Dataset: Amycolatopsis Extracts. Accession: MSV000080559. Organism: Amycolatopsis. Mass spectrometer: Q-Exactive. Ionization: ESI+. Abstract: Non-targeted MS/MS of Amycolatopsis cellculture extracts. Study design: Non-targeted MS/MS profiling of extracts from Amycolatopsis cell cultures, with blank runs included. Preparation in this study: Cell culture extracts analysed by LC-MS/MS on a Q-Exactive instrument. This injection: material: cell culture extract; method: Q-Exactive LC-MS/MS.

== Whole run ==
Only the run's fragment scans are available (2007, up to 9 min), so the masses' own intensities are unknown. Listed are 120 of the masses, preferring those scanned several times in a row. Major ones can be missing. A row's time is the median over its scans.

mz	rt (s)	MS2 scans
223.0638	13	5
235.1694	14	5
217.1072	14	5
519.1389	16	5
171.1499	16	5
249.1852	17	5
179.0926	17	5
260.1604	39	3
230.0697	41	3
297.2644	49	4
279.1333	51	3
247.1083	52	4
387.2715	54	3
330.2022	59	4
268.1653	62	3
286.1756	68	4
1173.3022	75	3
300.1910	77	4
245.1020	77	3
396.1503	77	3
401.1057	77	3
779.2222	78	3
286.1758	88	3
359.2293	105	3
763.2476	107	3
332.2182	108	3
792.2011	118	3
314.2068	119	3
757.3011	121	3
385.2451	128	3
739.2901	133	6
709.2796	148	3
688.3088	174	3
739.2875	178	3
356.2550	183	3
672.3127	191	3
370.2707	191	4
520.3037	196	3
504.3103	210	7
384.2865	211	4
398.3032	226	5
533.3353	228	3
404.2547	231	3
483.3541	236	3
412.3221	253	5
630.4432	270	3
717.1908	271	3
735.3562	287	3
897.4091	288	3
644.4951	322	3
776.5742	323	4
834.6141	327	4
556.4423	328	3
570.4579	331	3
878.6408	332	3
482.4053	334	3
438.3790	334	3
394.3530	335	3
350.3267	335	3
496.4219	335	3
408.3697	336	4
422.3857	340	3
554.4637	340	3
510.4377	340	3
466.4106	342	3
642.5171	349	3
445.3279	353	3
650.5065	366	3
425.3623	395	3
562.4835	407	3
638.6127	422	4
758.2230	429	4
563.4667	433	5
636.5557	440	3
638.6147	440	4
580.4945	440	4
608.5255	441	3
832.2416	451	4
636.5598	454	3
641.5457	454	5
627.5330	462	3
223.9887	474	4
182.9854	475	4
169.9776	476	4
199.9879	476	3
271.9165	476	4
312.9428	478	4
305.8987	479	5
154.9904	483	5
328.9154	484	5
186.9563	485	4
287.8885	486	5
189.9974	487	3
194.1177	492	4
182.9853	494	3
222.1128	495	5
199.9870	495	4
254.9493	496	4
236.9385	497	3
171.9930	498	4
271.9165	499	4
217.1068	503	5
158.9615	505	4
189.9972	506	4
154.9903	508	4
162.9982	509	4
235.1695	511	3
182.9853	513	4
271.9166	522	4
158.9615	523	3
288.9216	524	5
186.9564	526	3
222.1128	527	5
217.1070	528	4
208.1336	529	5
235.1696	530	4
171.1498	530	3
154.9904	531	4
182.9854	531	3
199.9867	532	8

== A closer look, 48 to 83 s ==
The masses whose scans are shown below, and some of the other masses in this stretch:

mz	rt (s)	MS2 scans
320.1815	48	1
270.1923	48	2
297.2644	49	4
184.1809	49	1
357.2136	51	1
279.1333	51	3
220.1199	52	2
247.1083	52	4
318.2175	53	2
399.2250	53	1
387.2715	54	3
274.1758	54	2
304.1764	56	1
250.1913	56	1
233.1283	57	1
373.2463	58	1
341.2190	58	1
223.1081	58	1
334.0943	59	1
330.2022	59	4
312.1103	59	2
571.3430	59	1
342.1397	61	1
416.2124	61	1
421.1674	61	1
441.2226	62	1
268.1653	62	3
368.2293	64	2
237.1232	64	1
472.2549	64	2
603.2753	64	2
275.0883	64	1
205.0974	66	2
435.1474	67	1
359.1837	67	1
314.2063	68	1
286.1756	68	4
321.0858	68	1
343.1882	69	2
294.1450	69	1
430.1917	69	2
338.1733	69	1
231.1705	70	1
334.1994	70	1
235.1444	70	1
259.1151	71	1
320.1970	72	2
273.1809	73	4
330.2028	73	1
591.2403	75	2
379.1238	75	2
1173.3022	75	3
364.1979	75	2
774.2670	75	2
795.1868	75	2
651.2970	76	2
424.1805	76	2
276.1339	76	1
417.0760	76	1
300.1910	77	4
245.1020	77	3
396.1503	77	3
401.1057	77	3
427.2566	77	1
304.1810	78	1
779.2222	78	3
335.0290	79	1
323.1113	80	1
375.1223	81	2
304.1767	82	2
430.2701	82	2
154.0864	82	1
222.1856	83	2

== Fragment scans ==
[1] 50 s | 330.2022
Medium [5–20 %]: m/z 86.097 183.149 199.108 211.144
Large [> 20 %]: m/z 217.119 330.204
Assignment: C15H28N3O5+; most likely C15H27N3O5 as [M+H]+. No structure assigned. Estimated probability 1.00. Class: Carboxylic acids and derivatives.

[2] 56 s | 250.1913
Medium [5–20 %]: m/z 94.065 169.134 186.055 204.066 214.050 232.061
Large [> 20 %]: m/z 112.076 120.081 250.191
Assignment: Composition C14H24N3O+; not identified further. Estimated probability 0.96.

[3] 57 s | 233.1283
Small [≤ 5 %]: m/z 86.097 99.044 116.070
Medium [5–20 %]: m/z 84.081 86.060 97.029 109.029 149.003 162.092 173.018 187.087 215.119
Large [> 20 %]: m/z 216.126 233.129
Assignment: C13H17N2O2+; most likely C13H16N2O2 as [M+H]+. No structure assigned. Estimated probability 0.84.

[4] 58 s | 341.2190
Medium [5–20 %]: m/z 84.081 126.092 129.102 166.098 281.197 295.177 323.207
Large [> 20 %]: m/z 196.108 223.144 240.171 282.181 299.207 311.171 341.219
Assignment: Best ion formula, uncertain: C16H29N4O4+. Estimated probability 0.64.

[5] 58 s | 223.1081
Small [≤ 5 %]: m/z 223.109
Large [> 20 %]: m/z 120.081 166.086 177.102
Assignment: [M+H]+, C11H14N2O3, NCC(=O)NC(Cc1ccccc1)C(=O)O, Glycyl-L-phenylalanine [level 2]. Compound class: Organic acids and derivatives > Carboxylic acids and derivatives.

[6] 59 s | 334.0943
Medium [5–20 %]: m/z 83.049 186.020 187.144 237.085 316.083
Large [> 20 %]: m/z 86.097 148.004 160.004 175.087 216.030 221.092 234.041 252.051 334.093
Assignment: Neutral losses: H2O to 316.083. Small ions: 86.097 C5H12N+, 83.049 C5H7O+.

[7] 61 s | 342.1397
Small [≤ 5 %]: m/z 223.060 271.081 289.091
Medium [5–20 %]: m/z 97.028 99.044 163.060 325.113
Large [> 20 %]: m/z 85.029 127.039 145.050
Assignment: C12H24NO10+; most likely C12H20O10 as [M+NH4]+. No structure assigned. Estimated probability 1.00.
Structure candidates for C12H20O10 [M+NH4]+, most likely first: bis-fructose 2',1:2,1'-dianhydride, OCC1OC2(COC3(CO2)OC(CO)C(O)C3O)C(O)C1O: 0.11; OCC1OC(O)C(O)C(O)C1OC1OC2COC(C2O)C1O: 0.10; OCC1OC2OCC3(OCC(O)C(O)C3O)OC2C(O)C1O: 0.10; OCC1OC2OC3C(OC(CO)C(O)C3O)OC2C(O)C1O: 0.10; OCC1OC2OCC3(OC(CO)C(O)C3O)OC2C(O)C1O: 0.09; none of these: 0.50

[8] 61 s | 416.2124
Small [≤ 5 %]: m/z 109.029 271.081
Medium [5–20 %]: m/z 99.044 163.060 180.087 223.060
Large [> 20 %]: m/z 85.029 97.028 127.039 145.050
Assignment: Tentatively CCCCOC1OC(CO)C(OC2OC(CO)C(O)C(O)C2O)C(O)C1O or a related isomer (C16H30O11, [M+NH4]+). Estimated probability 0.52.
Structure candidates for C16H30O11 [M+NH4]+, most likely first: CCCCOC1OC(CO)C(OC2OC(CO)C(O)C(O)C2O)C(O)C1O: 0.34; none of these: 0.66

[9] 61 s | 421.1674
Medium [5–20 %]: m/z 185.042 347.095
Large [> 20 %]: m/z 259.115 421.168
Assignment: Appears at about the same time as scan 8, and the two masses fit one molecule, C16H30O11, as [M+NH4]+ there and [M+Na]+ here. Neutral losses: C6H10O5 to 259.115. Tentatively CCCCOC1OC(CO)C(OC2OC(CO)C(O)C(O)C2O)C(O)C1O or a related isomer (C16H30O11, [M+Na]+). Another ion of the same compound would help confirm this. Estimated probability 0.52.

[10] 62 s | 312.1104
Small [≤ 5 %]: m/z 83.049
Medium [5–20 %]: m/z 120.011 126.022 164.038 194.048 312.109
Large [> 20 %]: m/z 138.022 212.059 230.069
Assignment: Best ion formula, uncertain: C11H22NO7S+. Estimated probability 0.51.

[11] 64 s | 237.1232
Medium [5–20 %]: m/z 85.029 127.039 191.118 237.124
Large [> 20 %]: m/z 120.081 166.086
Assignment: C12H17N2O3+; most likely C12H16N2O3 as [M+H]+. No structure assigned. Estimated probability 0.98. Class: Carboxylic acids and derivatives.
Structure candidates for C12H16N2O3 [M+H]+, most likely first: Ala-phe, CC(N)C(=O)NC(Cc1ccccc1)C(=O)O: 0.30; none of these: 0.70

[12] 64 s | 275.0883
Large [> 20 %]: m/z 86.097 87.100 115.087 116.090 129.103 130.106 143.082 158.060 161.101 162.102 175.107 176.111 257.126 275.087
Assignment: Small ions: 162.102 C9H12N3+, 143.082 C6H11N2O2+, 129.103 C6H13N2O+, 115.087 C5H11N2O+, 86.097 C5H12N+.

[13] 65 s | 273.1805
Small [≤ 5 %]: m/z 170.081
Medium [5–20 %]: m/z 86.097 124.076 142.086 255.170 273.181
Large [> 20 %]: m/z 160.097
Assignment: C13H25N2O4+; most likely C13H24N2O4 as [M+H]+. No structure assigned. Estimated probability 0.98. Class: Carboxylic acids and derivatives.
Structure candidates for C13H24N2O4 [M+H]+, most likely first: CC(C)CC(N)C(=O)N1CCCC1C(O)CC(=O)O (in silico): 0.14; CCC(C)C(N)C(=O)N1CCCC1C(O)CC(=O)O (in silico): 0.05; none of these: 0.81

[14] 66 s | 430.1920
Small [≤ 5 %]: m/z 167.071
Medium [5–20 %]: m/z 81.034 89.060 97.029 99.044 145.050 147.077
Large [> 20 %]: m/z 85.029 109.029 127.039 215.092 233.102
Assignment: C16H32NO12+; most likely C16H28O12 as [M+NH4]+. No structure assigned. Estimated probability 0.99. Class: Organooxygen compounds.
Structure candidates for C16H28O12 [M+NH4]+, most likely first: CC(C)C(=O)OCC1OC(OC2OC(CO)C(O)C(O)C2O)C(O)C(O)C1O: 0.12; CC(C)C(=O)OC1C(OC2OC(CO)C(O)C(O)C2O)OC(CO)C(O)C1O: 0.10; CC(C)C(=O)OCC1(OC2OC(CO)C(O)C(O)C2O)OC(CO)C(O)C1O: 0.08; CC(C)C(=O)OC1C(CO)OC(OC2(CO)OC(CO)C(O)C2O)C(O)C1O: 0.08; CCCC(=O)OCC1OC(OC2(CO)OC(CO)C(O)C2O)C(O)C(O)C1O: 0.08; none of these: 0.54

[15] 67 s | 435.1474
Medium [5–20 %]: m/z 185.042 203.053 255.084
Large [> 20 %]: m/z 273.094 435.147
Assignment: Elutes with scan 14, and the two masses fit one molecule, C16H28O12, as [M+NH4]+ there and [M+Na]+ here. That would make the ion C16H28NaO12+.

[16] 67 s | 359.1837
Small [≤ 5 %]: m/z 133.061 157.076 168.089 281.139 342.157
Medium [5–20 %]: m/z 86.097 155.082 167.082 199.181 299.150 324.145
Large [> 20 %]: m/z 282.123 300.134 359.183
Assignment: C17H23N6O3+; most likely C17H22N6O3 as [M+H]+. No structure assigned. Estimated probability 0.97.
Structure candidates for C17H22N6O3 [M+H]+, most likely first: NC(N)=NCCCC1NC(=O)C2CC3(O)c4ccccc4NC3N2C1=O: 0.49; none of these: 0.51

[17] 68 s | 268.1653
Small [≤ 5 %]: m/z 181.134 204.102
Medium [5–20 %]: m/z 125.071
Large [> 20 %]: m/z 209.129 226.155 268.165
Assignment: Composition C13H22N3O3+; not identified further. Estimated probability 1.00. Class: Carboxylic acids and derivatives.

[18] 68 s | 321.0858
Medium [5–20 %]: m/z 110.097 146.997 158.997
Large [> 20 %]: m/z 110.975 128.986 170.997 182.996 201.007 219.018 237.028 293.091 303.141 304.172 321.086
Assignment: Neutral losses: CO to 293.091. Small ions: 110.097 C7H12N+. Tentative formulas, best first: C10H17N4O6S+, score 0.09.

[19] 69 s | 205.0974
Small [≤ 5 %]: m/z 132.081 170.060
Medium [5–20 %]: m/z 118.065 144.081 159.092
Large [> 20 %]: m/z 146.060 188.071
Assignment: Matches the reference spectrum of Tryptophan. Formula C11H12N2O2, ion [M+H]+, structure NC(Cc1c[nH]c2ccccc12)C(=O)O. Could also be O=C(O)CNCc1c[nH]c2ccccc12. Belongs to Indoles and derivatives.

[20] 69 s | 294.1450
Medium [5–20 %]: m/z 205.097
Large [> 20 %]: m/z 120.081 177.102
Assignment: Tentatively Gly-Phe-Ala, CC(NC(=O)C(Cc1ccccc1)NC(=O)CN)C(=O)O or a related isomer (C14H19N3O4, [M+H]+). Estimated probability 0.51. Class: Carboxylic acids and derivatives.

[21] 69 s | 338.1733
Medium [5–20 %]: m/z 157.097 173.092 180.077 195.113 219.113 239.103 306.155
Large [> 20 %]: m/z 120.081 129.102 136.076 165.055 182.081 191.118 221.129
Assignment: C16H24N3O5+; most likely C16H23N3O5 as [M+H]+. No structure assigned. Estimated probability 0.96.
Structure candidates for C16H23N3O5 [M+H]+, most likely first: Gly-Val-Tyr, CC(C)C(NC(=O)CN)C(=O)NC(Cc1ccc(O)cc1)C(=O)O: 0.08; Val-Gly-Tyr, CC(C)C(N)C(=O)NCC(=O)NC(Cc1ccc(O)cc1)C(=O)O: 0.06; none of these: 0.86

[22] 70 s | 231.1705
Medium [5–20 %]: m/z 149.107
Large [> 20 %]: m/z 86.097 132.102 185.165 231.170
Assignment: C11H23N2O3+; most likely C11H22N2O3 as [M+H]+. No structure assigned. Estimated probability 0.96. Class: Carboxylic acids and derivatives.
Structure candidates for C11H22N2O3 [M+H]+, most likely first: Valylleucine, CC(C)CC(NC(=O)C(N)C(C)C)C(=O)O: 0.06; ValylIsoleucine, CCC(C)C(NC(=O)C(N)C(C)C)C(=O)O: 0.06; none of these: 0.88

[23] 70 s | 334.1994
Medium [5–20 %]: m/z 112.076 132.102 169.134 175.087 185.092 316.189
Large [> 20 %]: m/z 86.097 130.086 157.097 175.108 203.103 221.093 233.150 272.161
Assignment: C14H28N3O6+; most likely C14H27N3O6 as [M+H]+. No structure assigned. Estimated probability 0.99.

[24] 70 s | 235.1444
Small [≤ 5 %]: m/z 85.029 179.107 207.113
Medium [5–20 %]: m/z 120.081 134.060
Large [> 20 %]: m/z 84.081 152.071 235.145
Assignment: C13H19N2O2+; most likely C13H18N2O2 as [M+H]+. No structure assigned. Estimated probability 0.78.

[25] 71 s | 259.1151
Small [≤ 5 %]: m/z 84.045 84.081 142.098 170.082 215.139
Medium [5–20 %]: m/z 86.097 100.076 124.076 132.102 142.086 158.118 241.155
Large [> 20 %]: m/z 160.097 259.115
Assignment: Small ions: 124.076 C7H10NO+, 86.097 C5H12N+, 84.081 C5H10N+, 84.045 C4H6NO+.

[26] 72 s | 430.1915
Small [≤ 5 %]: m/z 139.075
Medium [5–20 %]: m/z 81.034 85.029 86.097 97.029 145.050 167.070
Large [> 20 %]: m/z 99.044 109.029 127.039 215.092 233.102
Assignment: C16H32NO12+; most likely C16H28O12 as [M+NH4]+. No structure assigned. Estimated probability 0.99. Class: Organooxygen compounds.
Structure candidates for C16H28O12 [M+NH4]+, most likely first: CC(C)C(=O)OCC1OC(OC2OC(CO)C(O)C(O)C2O)C(O)C(O)C1O: 0.12; CC(C)C(=O)OC1C(OC2OC(CO)C(O)C(O)C2O)OC(CO)C(O)C1O: 0.10; CC(C)C(=O)OCC1(OC2OC(CO)C(O)C(O)C2O)OC(CO)C(O)C1O: 0.08; CC(C)C(=O)OC1C(CO)OC(OC2(CO)OC(CO)C(O)C2O)C(O)C1O: 0.08; CCCC(=O)OCC1OC(OC2(CO)OC(CO)C(O)C2O)C(O)C(O)C1O: 0.08; none of these: 0.54

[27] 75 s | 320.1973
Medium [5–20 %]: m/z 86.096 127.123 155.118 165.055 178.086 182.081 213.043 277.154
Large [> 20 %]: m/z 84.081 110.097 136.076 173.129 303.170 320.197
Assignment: Ion C17H26N3O3+; neutral C17H25N3O3, RDBE 7; structure open.

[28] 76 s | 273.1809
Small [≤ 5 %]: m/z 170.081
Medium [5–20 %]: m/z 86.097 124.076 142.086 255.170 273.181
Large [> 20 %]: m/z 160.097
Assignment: Composition C13H25N2O4+; not identified further. Estimated probability 1.00. Class: Carboxylic acids and derivatives.

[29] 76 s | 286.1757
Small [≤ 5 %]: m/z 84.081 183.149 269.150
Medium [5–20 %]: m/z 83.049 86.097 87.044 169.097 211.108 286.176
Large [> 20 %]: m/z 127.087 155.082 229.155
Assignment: C13H24N3O4+; most likely C13H23N3O4 as [M+H]+. No structure assigned. Estimated probability 0.96. Class: Polypeptides.
Structure candidates for C13H23N3O4 [M+H]+, most likely first: Gly-Pro-Leu, CC(C)CC(NC(=O)C1CCCN1C(=O)CN)C(=O)O: 0.23; Gly-Pro-Ile, CCC(C)C(NC(=O)C1CCCN1C(=O)CN)C(=O)O: 0.19; none of these: 0.58

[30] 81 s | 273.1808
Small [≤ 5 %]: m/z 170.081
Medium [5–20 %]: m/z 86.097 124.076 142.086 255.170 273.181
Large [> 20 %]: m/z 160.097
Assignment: C13H25N2O4+; most likely C13H24N2O4 as [M+H]+. No structure assigned. Estimated probability 0.99. Class: Carboxylic acids and derivatives.
Structure candidates for C13H24N2O4 [M+H]+, most likely first: CC(C)CC(N)C(=O)N1CCCC1C(O)CC(=O)O (in silico): 0.14; CCC(C)C(N)C(=O)N1CCCC1C(O)CC(=O)O (in silico): 0.05; none of these: 0.81

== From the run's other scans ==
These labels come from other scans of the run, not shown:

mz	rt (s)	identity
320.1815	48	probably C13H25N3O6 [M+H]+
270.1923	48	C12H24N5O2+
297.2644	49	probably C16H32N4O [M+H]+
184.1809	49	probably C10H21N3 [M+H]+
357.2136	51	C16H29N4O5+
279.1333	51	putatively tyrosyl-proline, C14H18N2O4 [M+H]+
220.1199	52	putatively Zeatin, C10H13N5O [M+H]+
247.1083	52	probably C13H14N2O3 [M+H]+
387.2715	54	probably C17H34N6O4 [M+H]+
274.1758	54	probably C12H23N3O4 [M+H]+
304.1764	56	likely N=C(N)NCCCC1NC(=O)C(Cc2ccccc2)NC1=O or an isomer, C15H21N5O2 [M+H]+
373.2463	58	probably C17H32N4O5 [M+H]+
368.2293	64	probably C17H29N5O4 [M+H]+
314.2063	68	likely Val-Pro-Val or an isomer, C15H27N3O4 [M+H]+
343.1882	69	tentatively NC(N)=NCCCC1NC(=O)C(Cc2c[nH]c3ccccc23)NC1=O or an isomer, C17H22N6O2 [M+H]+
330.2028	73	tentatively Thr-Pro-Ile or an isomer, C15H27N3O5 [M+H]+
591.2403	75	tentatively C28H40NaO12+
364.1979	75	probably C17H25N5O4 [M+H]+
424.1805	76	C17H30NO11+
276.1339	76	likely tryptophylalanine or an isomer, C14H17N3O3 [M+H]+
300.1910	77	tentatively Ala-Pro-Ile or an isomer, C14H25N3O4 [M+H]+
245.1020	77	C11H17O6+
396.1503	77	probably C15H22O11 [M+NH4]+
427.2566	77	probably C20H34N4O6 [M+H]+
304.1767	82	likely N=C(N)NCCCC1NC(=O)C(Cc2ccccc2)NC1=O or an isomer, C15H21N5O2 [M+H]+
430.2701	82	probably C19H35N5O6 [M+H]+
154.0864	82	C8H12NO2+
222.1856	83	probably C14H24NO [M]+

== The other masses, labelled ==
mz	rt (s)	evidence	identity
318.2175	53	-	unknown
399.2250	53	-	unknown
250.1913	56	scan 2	C14H24N3O+
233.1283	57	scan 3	probably C13H16N2O2 [M+H]+
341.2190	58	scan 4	tentatively C16H29N4O4+
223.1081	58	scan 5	putatively Glycyl-L-phenylalanine, C11H14N2O3 [M+H]+
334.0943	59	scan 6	unknown
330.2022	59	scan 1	probably C15H27N3O5 [M+H]+
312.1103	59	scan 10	tentatively C11H22NO7S+
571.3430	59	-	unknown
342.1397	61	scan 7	probably C12H20O10 [M+NH4]+
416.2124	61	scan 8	tentatively CCCCOC1OC(CO)C(OC2OC(CO)C(O)C(O)C2O)C(O)C1O or an isomer, C16H30O11 [M+NH4]+
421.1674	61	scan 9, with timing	probably [M+Na]+ of the molecule that gives 416.2124 (tentatively CCCCOC1OC(CO)C(OC2OC(CO)C(O)C(O)C2O)C(O)C1O or an isomer)
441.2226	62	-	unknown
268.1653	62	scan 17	C13H22N3O3+
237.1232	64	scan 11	probably C12H16N2O3 [M+H]+
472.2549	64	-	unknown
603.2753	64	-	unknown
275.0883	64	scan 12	unknown
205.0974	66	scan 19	putatively Tryptophan or an isomer, C11H12N2O2 [M+H]+
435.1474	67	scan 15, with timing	probably [M+Na]+ of the molecule that gives 430.1917 (C16H28O12)
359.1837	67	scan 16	probably C17H22N6O3 [M+H]+
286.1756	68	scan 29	probably C13H23N3O4 [M+H]+
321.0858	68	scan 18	unknown
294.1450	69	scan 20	tentatively Gly-Phe-Ala or an isomer, C14H19N3O4 [M+H]+
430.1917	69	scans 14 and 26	probably C16H28O12 [M+NH4]+
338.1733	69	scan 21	probably C16H23N3O5 [M+H]+
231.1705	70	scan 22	probably C11H22N2O3 [M+H]+
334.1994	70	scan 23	probably C14H27N3O6 [M+H]+
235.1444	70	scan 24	probably C13H18N2O2 [M+H]+
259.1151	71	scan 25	unknown
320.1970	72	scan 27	C17H26N3O3+
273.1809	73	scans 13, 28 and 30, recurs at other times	probably C13H24N2O4 [M+H]+ (perhaps background, or a peak's tail)
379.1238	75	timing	probably [M+H]+ of the molecule that gives 396.1503 (C15H22O11)
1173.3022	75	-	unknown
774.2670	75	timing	probably [2M+NH4]+ of the molecule that gives 396.1503 (C15H22O11)
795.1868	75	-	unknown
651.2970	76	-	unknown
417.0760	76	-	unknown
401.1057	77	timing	probably [M+Na]+ of the molecule that gives 396.1503 (C15H22O11)
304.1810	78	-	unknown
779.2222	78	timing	probably [2M+Na]+ of the molecule that gives 396.1503 (C15H22O11)
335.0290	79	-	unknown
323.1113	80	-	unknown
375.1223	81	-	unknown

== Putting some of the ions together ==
- At 61 s, 2 masses probably come from one molecule, tentatively CCCCOC1OC(CO)C(OC2OC(CO)C(O)C(O)C2O)C(O)C1O or an isomer (C16H30O11): 416.2124 [M+NH4]+ and 421.1674 [M+Na]+.
- At 69 s, 2 masses probably come from one molecule, C16H28O12: 430.1917 [M+NH4]+ and 435.1474 [M+Na]+.
- At 77 s, 5 masses probably come from one molecule, C15H22O11: 396.1503 [M+NH4]+, 379.1238 [M+H]+, 401.1057 [M+Na]+, 779.2222 [2M+Na]+ and 774.2670 [2M+NH4]+.